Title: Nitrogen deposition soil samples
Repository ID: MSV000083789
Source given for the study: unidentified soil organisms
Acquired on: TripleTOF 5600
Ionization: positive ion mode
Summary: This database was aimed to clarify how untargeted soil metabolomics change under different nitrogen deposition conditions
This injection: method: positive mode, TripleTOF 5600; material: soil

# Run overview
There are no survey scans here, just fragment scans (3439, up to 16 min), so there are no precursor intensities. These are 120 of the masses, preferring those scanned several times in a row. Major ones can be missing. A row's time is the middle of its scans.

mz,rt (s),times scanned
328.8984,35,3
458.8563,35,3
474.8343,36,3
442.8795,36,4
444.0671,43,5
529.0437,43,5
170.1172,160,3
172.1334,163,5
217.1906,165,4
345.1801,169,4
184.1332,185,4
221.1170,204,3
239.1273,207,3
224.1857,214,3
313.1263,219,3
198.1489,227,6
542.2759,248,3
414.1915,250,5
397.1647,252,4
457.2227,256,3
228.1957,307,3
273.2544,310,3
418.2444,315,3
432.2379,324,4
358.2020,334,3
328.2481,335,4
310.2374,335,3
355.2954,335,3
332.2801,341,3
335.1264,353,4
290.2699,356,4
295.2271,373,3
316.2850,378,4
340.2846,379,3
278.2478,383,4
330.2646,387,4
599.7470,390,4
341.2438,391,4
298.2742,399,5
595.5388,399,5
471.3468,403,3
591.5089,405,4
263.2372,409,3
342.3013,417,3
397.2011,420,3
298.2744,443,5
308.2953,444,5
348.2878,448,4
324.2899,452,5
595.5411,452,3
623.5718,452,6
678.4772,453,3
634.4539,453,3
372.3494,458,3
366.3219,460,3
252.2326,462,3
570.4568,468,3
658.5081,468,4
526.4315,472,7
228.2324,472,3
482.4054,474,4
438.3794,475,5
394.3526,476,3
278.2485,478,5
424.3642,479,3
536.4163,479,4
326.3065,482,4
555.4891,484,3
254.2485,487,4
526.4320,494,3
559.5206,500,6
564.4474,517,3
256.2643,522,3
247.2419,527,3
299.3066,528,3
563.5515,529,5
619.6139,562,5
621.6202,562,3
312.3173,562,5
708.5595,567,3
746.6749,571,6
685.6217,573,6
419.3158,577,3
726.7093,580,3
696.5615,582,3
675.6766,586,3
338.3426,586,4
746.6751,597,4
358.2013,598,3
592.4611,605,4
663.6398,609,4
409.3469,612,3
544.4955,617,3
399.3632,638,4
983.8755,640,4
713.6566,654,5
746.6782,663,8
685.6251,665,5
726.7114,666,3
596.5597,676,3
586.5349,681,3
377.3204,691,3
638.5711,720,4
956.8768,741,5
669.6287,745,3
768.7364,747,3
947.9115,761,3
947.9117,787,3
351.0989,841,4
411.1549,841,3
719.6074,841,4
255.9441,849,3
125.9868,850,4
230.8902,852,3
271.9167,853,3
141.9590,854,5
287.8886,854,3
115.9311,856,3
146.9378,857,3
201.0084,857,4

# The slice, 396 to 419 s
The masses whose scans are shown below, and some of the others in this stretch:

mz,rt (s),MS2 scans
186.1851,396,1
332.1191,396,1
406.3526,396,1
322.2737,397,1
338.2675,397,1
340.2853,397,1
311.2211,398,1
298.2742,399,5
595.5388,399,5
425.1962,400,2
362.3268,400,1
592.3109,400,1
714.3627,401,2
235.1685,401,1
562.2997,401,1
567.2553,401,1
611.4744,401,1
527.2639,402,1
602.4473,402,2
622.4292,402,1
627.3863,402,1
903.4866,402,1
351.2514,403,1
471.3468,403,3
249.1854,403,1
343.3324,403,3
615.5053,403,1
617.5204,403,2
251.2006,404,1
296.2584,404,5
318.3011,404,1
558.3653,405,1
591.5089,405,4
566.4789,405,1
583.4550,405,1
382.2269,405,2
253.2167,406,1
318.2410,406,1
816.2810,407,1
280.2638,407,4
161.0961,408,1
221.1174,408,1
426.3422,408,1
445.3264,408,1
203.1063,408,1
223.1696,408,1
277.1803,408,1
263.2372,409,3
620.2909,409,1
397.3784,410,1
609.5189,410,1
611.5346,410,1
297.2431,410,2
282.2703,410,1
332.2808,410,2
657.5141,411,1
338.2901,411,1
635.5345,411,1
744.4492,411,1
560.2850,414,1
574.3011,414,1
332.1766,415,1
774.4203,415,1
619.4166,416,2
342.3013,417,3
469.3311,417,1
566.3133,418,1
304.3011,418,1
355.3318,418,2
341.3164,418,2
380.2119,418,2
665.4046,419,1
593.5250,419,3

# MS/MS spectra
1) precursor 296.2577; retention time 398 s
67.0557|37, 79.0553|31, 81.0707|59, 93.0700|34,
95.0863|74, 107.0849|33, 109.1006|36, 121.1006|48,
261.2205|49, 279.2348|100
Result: The ion is C18H34NO2+. Estimated probability 1.00.
Peak assignments:
67.0557 = C5H7+
79.0553 = C6H7+
81.0707 = C6H9+
93.0700 = C7H9+
95.0863 = C7H11+
107.0849 = C8H11+
109.1006 = C8H13+
121.1006 = C9H13+
261.2205 = C18H29O+ (H2O + NH3 lost)
279.2348 = C18H31O2+ (NH3 lost)

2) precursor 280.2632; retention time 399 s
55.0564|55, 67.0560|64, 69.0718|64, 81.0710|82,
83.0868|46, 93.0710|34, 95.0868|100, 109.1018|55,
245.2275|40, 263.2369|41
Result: The ion is C18H34NO+. Estimated probability 1.00. Class: Fatty Acyls.
Peak assignments:
67.0560 = C5H7+
81.0710 = C6H9+
83.0868 = C6H11+
93.0710 = C7H9+
95.0868 = C7H11+
109.1018 = C8H13+
245.2275 = C18H29+ (H2O + NH3 lost)
263.2369 = C18H31O+ (NH3 lost)

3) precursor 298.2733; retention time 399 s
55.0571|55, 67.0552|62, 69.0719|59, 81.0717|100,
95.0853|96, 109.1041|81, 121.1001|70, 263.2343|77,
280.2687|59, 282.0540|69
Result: The ion is C18H36NO2+. A better scan would help confirm this. Some main peaks are unassigned, so the spectrum may be mixed.

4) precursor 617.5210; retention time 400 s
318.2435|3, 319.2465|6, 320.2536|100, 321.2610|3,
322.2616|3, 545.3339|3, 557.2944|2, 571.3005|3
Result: Best ion formula, uncertain: C36H70N2NaO4+. Estimated probability 0.68.

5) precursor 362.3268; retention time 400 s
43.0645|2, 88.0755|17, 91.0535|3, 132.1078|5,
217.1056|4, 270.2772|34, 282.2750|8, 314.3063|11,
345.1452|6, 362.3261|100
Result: The ion is C20H44NO4+. Estimated probability 0.99.
Peak assignments:
88.0755 = C4H10NO+
91.0535 = C7H7+
270.2772 = C17H36NO+ (C3H8O3 lost)
314.3063 = C19H40NO2+ (CH4O2 lost)
362.3261 = precursor

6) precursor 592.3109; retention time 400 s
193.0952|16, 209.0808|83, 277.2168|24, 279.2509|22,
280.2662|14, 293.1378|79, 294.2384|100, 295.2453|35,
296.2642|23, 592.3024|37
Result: Formula: undetermined. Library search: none.

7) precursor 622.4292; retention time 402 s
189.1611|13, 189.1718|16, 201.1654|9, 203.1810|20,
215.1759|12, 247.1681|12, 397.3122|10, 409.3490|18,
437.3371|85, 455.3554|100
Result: Best ion formula, uncertain: C35H60NO8+. Estimated probability 0.60. Class: Prenol lipids.
Peak assignments:
201.1654 = C15H21+
203.1810 = C15H23+
247.1681 = C16H23O2+
397.3122 = C27H41O2+
409.3490 = C29H45O+
455.3554 = C30H47O3+

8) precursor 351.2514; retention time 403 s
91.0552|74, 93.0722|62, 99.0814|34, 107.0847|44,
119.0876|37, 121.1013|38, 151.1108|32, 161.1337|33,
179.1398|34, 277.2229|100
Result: Fragments with one fitting formula: 161.1337 C12H17+, 91.0552 C7H7+. Formula: undetermined. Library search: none.

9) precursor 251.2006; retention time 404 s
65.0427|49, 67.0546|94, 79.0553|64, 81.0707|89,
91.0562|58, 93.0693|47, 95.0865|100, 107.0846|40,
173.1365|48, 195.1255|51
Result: Best ion formula, uncertain: C16H27O2+. Possibly formed in the source. Estimated probability 0.89.
Peak assignments:
67.0546 = C5H7+
79.0553 = C6H7+
81.0707 = C6H9+
93.0693 = C7H9+
95.0865 = C7H11+
107.0846 = C8H11+

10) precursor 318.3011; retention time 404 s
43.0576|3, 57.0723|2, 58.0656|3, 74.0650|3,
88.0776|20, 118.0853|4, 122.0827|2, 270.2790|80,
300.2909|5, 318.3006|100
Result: The ion is C18H40NO3+. Estimated probability 0.99.
Peak assignments:
58.0656 = C3H8N+
118.0853 = C5H12NO2+
270.2790 = C17H36NO+ (CH4O2 lost)
300.2909 = C18H38NO2+ (H2O lost)
318.3006 = precursor
Structure candidates for C18H39NO3 [M+H]+, most likely first:
N,N-bis(2-hydroxyethyl)tetradecan-1-amine oxide, CCCCCCCCCCCCCC[N+]([O-])(CCO)CCO (0.27)
not listed (0.73)

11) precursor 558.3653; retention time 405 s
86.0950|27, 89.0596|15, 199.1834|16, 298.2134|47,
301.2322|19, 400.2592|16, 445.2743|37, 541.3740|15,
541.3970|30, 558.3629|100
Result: Best ion formula, uncertain: C30H48N5O5+. Estimated probability 0.58. Class: Carboxylic acids and derivatives.
Peak assignments:
298.2134 = C15H28N3O3+
558.3629 = precursor

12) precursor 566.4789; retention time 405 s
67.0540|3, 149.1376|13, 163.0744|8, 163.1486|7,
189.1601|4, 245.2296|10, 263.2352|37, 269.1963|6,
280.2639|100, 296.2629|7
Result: Likely formula C34H63NO5 ([M+H]+, ion C34H64NO5+). Estimated probability 0.72.
Peak assignments:
163.0744 = C10H11O2+
163.1486 = C12H19+
263.2352 = C18H31O+
280.2639 = C18H34NO+

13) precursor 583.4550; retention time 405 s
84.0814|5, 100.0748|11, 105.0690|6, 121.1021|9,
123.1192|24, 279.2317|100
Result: Fragments with one fitting formula: 121.1021 C9H13+, 84.0814 C5H10N+. Formula: undetermined. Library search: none.

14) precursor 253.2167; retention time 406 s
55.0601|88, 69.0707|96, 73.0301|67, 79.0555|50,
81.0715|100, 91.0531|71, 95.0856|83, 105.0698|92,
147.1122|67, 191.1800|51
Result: The ion is C16H29O2+. Estimated probability 1.00.
Peak assignments:
69.0707 = C5H9+
73.0301 = C3H5O2+
79.0555 = C6H7+
81.0715 = C6H9+
91.0531 = C7H7+
95.0856 = C7H11+
105.0698 = C8H9+
191.1800 = C14H23+ (C2H6O2 lost)

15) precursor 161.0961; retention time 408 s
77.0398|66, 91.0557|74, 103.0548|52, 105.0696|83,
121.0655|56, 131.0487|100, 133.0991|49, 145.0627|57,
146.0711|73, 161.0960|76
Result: The ion is C11H13O+. Estimated probability 1.00.
Peak assignments:
77.0398 = C6H5+ (C5H8O lost)
91.0557 = C7H7+ (C4H6O lost)
103.0548 = C8H7+ (C3H6O lost)
105.0696 = C8H9+ (C3H4O lost)
121.0655 = C8H9O+ (C3H4 lost)
131.0487 = C9H7O+ (C2H6 lost)
161.0960 = precursor

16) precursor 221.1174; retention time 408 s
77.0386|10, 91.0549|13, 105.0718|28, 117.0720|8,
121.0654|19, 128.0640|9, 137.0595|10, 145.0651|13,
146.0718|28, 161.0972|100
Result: The ion is C13H17O3+. Estimated probability 1.00.
Peak assignments:
77.0386 = C6H5+
91.0549 = C7H7+
121.0654 = C8H9O+
137.0595 = C8H9O2+ (C5H8O lost)
145.0651 = C10H9O+ (C3H8O2 lost)
161.0972 = C11H13O+ (C2H4O2 lost)

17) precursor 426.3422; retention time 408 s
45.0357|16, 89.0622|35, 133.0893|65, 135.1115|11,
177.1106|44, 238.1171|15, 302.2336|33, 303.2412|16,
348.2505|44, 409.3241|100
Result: Best ion formula, uncertain: C21H48NO7+. A better scan would help confirm this.

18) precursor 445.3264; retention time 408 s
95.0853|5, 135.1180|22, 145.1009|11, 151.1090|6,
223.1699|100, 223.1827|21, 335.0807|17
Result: Fragments with one fitting formula: 135.1180 C10H15+. Formula candidates: C23H45N2O6+, score 0.19. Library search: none.

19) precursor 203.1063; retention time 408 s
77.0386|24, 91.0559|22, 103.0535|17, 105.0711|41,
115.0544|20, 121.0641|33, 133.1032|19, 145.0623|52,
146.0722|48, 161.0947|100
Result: The ion is C13H15O2+. Estimated probability 1.00.
Peak assignments:
77.0386 = C6H5+
91.0559 = C7H7+
103.0535 = C8H7+
105.0711 = C8H9+ (C5H6O2 lost)
115.0544 = C9H7+ (C4H8O2 lost)
121.0641 = C8H9O+ (C5H6O lost)

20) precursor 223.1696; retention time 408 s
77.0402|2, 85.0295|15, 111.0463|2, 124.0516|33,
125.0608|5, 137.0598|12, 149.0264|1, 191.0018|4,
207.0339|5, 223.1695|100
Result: Likely formula C14H22O2 ([M+H]+, ion C14H23O2+). Estimated probability 0.99.
Peak assignments:
77.0402 = C6H5+
85.0295 = C4H5O2+
125.0608 = C7H9O2+ (C7H14 lost)
137.0598 = C8H9O2+ (C6H14 lost)
223.1695 = precursor

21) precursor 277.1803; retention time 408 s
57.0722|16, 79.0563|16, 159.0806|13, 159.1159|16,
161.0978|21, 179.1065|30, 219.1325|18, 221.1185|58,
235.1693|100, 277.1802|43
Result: Likely formula C17H24O3 ([M+H]+, ion C17H25O3+). Estimated probability 0.92.
Peak assignments:
159.0806 = C11H11O+
159.1159 = C12H15+
161.0978 = C11H13O+
179.1065 = C11H15O2+ (C6H10O lost)
221.1185 = C13H17O3+ (C4H8 lost)
235.1693 = C15H23O2+ (C2H2O lost)
277.1802 = precursor

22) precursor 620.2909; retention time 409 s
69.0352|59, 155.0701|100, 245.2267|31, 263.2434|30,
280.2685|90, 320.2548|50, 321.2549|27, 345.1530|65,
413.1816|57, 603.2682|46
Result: Losses from the precursor: NH3 to 603.2682. Formula: undetermined. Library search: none.

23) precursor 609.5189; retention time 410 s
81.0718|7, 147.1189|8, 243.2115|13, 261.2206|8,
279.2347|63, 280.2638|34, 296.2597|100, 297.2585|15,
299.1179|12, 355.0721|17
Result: Formula candidates: C36H69N2O5+, score 0.11. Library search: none.

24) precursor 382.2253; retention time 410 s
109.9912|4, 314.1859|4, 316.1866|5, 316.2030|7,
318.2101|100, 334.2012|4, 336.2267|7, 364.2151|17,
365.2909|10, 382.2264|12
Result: Losses from the precursor: H2O to 364.2151, CH2O2 + H2O to 318.2101. Formula: undetermined. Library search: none.

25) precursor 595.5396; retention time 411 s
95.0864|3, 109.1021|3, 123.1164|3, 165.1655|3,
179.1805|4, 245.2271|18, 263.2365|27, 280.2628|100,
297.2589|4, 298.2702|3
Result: The ion is C36H71N2O4+. Estimated probability 0.99.
Peak assignments:
245.2271 = C18H29+
263.2365 = C18H31O+
280.2628 = C18H34NO+
297.2589 = C22H33+

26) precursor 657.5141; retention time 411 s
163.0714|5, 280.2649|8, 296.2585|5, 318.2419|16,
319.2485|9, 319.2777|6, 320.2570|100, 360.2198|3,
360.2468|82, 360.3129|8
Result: Formula candidates: C35H69N4O7+, score 0.18. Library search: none.

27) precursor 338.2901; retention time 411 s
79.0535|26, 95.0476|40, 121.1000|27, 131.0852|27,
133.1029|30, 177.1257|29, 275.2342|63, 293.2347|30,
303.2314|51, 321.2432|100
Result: Losses from the precursor: C2H7N to 293.2347. Formula: undetermined. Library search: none.

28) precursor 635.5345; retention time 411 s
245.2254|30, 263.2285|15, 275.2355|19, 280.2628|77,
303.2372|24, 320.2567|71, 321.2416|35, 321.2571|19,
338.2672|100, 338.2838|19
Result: Best ion formula, uncertain: C36H72N2NaO5+. This ion alone may not settle the call. Estimated probability 0.88.

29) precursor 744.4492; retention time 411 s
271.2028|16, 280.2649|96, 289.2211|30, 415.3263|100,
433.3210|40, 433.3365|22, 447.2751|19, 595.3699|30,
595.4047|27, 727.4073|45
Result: Formula only (level 4): C44H54FN9O, [M+H]+.
Peak assignments:
271.2028 = C12H24FN6+

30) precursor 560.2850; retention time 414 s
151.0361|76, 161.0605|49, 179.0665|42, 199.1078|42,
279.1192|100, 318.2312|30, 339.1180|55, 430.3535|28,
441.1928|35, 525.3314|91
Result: Formula: undetermined. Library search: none.

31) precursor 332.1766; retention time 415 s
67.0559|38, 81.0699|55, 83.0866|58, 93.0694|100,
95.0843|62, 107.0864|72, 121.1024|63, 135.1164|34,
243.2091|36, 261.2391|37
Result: Best ion formula, uncertain: C19H24NO4+. The selected precursor is its M+2 isotope peak. Estimated probability 0.58.

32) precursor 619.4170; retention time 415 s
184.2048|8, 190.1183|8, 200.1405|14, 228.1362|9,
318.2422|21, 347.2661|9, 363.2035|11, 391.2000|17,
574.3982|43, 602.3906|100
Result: Losses from the precursor: NH3 to 602.3906, CH3NO to 574.3982. Formula: undetermined. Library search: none.

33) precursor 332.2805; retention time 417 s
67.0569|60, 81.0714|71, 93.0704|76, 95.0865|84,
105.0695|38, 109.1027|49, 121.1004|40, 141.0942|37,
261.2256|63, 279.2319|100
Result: Likely formula C18H34O4 ([M+NH4]+, ion C18H38NO4+). Estimated probability 0.91. Class: Fatty Acyls.
Peak assignments:
81.0714 = C6H9+
93.0704 = C7H9+
95.0865 = C7H11+
105.0695 = C8H9+
109.1027 = C8H13+
121.1004 = C9H13+
279.2319 = C18H31O2+ (2 H2O + NH3 lost)

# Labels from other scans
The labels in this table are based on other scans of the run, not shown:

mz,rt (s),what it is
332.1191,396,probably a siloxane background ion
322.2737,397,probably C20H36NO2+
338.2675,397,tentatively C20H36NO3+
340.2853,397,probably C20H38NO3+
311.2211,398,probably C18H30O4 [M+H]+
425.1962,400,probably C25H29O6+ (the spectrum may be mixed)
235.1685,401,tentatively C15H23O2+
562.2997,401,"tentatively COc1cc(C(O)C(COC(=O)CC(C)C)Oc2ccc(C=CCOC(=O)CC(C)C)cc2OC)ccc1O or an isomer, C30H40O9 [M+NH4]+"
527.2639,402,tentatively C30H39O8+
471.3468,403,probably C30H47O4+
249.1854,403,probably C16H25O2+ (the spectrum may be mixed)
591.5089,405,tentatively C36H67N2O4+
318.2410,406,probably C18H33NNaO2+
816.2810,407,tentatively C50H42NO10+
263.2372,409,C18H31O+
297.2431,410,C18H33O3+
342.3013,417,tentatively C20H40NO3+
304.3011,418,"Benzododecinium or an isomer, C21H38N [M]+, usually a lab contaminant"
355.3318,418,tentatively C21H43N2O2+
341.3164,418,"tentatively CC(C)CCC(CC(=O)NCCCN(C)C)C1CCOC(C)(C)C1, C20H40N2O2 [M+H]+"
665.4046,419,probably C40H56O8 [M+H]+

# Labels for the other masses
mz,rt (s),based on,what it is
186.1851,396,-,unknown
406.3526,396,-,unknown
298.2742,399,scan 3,probably C18H36NO2+ (the spectrum may be mixed)
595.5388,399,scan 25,C36H71N2O4+
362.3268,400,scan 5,C20H44NO4+
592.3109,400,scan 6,unknown
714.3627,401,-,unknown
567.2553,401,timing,probably [M+Na]+ of the molecule that gives 562.2997 (C30H40O9)
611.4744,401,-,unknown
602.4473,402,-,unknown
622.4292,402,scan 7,tentatively C35H60NO8+
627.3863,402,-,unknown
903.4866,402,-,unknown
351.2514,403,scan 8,unknown
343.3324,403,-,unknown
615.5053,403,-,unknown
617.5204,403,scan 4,tentatively C36H70N2NaO4+
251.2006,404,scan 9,tentatively C16H27O2+
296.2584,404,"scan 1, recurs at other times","C18H34NO2+ (perhaps background, or a peak's tail)"
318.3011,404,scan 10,C18H40NO3+
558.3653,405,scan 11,tentatively C30H48N5O5+
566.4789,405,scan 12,probably C34H63NO5 [M+H]+
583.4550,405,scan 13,unknown
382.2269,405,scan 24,unknown
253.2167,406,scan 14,C16H29O2+
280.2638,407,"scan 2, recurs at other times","C18H34NO+ (perhaps background, or a peak's tail)"
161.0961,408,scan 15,C11H13O+
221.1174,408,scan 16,C13H17O3+
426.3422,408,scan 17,tentatively C21H48NO7+
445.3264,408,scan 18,unknown
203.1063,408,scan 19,C13H15O2+
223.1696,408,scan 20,probably C14H22O2 [M+H]+
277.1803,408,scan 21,probably C17H24O3 [M+H]+
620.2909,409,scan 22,unknown
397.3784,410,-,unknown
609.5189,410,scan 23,unknown
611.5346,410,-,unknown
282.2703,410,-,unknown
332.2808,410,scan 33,probably C18H34O4 [M+NH4]+
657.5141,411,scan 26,unknown
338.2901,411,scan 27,unknown
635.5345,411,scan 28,tentatively C36H72N2NaO5+
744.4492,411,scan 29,probably C44H54FN9O [M+H]+
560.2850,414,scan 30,unknown
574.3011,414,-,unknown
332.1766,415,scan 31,perhaps an isotope peak of C19H24NO4+
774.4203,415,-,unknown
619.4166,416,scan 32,unknown
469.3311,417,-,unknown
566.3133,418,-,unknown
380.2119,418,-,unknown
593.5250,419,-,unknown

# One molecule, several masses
- At 401 s, 2 masses probably come from one molecule, tentatively COc1cc(C(O)C(COC(=O)CC(C)C)Oc2ccc(C=CCOC(=O)CC(C)C)cc2OC)ccc1O or an isomer (C30H40O9): 562.2997 [M+NH4]+ and 567.2553 [M+Na]+.